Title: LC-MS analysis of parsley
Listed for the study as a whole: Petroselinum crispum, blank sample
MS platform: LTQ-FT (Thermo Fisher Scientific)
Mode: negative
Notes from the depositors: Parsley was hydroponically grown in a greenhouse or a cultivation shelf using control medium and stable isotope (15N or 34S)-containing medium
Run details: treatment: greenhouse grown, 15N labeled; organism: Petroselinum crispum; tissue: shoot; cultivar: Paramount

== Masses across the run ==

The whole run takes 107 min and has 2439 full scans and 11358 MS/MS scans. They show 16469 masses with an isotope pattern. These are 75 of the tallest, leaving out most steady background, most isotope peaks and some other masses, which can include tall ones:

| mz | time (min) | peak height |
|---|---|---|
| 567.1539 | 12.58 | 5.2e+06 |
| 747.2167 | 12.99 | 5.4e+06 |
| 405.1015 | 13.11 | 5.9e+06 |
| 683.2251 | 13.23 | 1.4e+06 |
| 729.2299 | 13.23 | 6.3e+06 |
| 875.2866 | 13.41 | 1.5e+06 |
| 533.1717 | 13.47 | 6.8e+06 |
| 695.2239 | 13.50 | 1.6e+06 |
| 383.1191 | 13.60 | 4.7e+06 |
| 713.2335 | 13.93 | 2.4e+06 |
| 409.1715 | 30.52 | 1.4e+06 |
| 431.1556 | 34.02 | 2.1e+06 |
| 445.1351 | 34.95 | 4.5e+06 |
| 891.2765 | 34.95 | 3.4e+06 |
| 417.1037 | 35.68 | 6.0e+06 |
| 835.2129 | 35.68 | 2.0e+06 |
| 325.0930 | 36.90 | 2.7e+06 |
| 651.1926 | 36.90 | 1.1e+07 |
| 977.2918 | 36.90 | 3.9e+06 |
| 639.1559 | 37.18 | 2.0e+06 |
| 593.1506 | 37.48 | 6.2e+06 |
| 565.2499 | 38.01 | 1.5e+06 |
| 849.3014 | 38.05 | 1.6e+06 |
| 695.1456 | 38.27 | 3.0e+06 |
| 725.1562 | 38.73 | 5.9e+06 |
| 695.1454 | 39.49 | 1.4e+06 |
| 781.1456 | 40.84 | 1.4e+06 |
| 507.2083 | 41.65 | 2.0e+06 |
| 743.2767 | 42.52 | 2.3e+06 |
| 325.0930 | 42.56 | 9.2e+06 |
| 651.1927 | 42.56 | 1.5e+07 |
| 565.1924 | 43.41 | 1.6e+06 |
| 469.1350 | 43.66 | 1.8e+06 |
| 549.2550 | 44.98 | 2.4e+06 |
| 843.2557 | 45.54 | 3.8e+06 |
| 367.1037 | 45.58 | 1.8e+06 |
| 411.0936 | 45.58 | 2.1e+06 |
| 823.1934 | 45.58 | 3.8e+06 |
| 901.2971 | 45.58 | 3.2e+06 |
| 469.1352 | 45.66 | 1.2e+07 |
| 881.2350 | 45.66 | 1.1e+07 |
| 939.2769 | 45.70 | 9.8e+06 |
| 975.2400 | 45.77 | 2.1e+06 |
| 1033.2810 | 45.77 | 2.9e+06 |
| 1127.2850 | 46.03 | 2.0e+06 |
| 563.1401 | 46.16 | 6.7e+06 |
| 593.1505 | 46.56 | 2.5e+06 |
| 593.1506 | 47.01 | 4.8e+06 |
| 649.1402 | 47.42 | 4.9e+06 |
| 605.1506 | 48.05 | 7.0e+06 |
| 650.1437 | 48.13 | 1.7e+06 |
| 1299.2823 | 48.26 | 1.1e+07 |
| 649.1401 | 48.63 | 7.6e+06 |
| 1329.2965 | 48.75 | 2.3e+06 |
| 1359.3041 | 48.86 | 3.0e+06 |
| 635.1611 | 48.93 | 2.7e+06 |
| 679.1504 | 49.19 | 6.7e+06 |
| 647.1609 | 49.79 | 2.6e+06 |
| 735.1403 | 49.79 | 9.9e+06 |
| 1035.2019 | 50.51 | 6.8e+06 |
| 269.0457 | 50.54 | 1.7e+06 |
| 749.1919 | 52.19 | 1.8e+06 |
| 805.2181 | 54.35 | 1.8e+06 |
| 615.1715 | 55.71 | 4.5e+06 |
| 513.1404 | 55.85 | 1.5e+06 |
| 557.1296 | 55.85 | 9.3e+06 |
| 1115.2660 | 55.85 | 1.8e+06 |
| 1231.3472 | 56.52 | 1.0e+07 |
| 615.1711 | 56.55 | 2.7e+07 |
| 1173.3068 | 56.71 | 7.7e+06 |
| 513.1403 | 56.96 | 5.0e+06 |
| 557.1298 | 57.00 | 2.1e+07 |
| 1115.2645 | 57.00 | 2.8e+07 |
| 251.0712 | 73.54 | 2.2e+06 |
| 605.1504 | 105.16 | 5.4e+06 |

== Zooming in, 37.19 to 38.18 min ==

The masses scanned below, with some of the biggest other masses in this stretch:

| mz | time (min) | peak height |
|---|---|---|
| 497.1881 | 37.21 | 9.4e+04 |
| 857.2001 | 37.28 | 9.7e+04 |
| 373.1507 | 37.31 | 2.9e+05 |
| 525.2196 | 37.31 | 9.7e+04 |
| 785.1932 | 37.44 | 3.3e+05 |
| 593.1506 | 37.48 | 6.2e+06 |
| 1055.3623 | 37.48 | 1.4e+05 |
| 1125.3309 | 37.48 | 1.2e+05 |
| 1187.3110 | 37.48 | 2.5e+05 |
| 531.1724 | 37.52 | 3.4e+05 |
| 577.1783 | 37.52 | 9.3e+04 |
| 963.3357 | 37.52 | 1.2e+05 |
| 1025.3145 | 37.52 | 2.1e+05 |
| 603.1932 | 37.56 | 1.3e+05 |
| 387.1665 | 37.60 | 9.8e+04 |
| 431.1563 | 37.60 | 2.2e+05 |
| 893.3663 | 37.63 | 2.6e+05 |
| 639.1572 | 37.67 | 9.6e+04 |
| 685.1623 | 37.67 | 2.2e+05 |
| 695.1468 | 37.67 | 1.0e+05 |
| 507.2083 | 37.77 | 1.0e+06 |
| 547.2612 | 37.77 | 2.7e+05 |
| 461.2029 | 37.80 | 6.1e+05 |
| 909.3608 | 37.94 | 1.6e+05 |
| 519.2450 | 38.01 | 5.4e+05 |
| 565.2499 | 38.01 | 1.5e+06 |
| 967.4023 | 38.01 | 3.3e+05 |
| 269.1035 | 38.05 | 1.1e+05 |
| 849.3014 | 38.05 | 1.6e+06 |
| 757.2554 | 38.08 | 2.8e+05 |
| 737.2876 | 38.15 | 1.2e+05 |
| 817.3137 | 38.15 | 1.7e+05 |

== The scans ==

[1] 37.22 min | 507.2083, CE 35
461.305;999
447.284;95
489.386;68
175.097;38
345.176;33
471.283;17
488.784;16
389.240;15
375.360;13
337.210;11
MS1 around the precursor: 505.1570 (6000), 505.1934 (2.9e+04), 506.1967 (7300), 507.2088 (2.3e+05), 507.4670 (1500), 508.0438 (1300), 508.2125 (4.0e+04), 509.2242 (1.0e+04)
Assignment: Ion formula C22H35O13-; adduct and structure open. This scan alone may not settle the call. Some main peaks are unassigned, so the spectrum may be mixed.

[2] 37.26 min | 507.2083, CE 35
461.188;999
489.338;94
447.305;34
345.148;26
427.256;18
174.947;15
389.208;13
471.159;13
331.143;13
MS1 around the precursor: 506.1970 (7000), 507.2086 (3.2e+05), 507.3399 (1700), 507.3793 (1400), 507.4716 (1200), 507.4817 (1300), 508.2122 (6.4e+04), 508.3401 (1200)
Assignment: Ion formula C22H35O13-; adduct and structure open. This scan alone may not settle the call. Some main peaks are unassigned, so the spectrum may be mixed.

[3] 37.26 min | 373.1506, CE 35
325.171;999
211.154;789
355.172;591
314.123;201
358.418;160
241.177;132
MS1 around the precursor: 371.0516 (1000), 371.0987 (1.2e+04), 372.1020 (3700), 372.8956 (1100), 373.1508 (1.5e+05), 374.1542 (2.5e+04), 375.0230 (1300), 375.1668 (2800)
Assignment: Best ion formula, uncertain: C17H25O9-. This scan alone may not settle the call. Some main peaks are unassigned, so the spectrum may be mixed.

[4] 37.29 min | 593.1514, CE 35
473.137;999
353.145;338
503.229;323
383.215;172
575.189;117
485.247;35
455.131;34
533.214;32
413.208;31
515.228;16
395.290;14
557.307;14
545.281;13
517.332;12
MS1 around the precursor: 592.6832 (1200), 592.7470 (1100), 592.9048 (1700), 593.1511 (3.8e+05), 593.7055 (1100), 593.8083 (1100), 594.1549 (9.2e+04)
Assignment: Best ion formula, uncertain: C27H29O15-. This scan alone may not settle the call. Some main peaks are unassigned, so the spectrum may be mixed.

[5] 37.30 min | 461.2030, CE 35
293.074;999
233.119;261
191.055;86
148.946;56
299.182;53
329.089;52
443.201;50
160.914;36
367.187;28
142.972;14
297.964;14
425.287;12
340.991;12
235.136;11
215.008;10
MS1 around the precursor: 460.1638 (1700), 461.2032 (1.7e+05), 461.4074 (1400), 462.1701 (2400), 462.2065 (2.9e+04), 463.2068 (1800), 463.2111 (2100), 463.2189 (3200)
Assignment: Ion formula C21H33O11-; adduct and structure open. This scan alone may not settle the call. Some main peaks are unassigned, so the spectrum may be mixed.

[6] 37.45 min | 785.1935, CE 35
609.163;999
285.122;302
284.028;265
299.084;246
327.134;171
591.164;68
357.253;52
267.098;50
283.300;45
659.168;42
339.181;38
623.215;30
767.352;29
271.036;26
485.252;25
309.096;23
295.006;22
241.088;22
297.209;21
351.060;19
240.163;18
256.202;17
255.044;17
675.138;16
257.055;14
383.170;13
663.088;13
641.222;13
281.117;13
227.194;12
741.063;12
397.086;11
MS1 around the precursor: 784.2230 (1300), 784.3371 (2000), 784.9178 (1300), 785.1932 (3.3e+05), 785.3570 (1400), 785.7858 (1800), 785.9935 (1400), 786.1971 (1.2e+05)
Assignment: Best ion formula, uncertain: C37H37O19-. This scan alone may not settle the call.
Peak assignments: m/z 591.164 C35H27O9- | m/z 609.163 C31H29O13-

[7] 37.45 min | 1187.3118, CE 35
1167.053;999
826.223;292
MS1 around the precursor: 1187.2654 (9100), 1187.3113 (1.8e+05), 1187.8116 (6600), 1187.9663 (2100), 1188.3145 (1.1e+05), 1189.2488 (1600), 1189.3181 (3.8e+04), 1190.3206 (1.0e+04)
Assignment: Ion formula C54H59O30-; adduct and structure open. This scan alone may not settle the call. Some main peaks are unassigned, so the spectrum may be mixed.

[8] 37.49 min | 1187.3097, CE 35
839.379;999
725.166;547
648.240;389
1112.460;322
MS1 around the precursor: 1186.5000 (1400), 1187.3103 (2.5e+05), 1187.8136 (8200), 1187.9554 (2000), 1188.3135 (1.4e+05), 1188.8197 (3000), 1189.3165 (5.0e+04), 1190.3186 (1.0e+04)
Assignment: Ion formula C54H59O30-; adduct and structure open.
Peak assignments: m/z 725.166 C24H37O25-

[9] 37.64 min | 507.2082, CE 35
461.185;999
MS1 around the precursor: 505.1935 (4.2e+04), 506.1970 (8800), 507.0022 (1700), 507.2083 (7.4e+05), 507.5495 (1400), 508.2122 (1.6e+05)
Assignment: Best ion formula, uncertain: C22H35O13-. Another ion of the same compound would help confirm this. Some main peaks are unassigned, so the spectrum may be mixed.

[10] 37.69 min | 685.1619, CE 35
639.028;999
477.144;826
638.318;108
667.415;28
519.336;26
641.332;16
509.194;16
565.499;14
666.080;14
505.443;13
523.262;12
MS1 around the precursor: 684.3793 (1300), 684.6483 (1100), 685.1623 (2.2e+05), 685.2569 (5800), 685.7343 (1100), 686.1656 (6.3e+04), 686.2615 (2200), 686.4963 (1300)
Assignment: Best ion formula, uncertain: C29H33O19-. Some main peaks are unassigned, so the spectrum may be mixed.

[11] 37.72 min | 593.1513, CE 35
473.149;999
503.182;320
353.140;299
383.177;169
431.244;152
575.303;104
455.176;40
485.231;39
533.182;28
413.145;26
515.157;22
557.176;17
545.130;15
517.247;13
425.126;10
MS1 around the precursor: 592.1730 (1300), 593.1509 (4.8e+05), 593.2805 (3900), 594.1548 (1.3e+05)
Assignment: Ion formula C27H29O15-; adduct and structure open. This scan alone may not settle the call.

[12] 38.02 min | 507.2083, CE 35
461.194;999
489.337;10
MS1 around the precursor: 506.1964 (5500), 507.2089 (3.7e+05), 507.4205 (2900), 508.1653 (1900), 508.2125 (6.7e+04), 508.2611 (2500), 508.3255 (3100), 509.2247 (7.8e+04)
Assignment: Ion formula C22H35O13-; adduct and structure open. This scan alone may not settle the call. Some main peaks are unassigned, so the spectrum may be mixed.

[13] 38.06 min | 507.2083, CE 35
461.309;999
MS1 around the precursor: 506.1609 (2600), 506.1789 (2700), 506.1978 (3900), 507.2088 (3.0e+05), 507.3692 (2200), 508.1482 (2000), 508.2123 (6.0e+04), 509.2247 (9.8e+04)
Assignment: Ion formula C22H35O13-; adduct and structure open. This scan alone may not settle the call. Some main peaks are unassigned, so the spectrum may be mixed.

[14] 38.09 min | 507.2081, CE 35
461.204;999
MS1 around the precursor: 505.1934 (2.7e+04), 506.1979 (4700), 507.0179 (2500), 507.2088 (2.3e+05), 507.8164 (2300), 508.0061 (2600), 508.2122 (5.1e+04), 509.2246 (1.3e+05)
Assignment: Ion formula C22H35O13-; adduct and structure open. This scan alone may not settle the call.
Peak assignments: m/z 461.204 C21H33O11- (loss of CH2O2)

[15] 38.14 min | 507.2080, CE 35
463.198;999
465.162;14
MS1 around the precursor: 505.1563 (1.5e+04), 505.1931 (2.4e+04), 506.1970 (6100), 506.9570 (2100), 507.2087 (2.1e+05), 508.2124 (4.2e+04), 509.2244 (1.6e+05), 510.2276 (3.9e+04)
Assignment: Ion formula C22H35O13-; adduct and structure open. This scan alone may not settle the call. Some main peaks are unassigned, so the spectrum may be mixed.

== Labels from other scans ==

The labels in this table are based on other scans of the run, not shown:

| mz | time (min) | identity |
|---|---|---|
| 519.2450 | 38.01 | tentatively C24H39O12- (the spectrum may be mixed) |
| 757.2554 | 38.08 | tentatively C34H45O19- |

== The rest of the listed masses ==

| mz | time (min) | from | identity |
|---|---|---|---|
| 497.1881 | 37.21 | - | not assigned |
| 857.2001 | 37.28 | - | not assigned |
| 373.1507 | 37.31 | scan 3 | tentatively C17H25O9- (the spectrum may be mixed) |
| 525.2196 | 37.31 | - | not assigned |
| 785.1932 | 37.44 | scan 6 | tentatively C37H37O19- |
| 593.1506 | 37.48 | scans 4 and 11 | tentatively C27H29O15- (the spectrum may be mixed) |
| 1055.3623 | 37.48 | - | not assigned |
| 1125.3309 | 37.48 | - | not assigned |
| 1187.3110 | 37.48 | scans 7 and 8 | probably C54H59O30- (the spectrum may be mixed) |
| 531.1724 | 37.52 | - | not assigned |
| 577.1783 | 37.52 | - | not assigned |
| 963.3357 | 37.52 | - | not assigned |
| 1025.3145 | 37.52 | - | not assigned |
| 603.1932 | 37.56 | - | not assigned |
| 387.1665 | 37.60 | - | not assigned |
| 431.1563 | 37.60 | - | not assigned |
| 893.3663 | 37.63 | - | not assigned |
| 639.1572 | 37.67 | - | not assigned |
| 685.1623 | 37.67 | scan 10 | tentatively C29H33O19- (the spectrum may be mixed) |
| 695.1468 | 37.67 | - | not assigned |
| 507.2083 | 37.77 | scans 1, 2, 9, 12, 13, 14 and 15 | probably C22H35O13- (the spectrum may be mixed) |
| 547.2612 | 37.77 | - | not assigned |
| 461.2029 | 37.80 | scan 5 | probably C21H33O11- (the spectrum may be mixed) |
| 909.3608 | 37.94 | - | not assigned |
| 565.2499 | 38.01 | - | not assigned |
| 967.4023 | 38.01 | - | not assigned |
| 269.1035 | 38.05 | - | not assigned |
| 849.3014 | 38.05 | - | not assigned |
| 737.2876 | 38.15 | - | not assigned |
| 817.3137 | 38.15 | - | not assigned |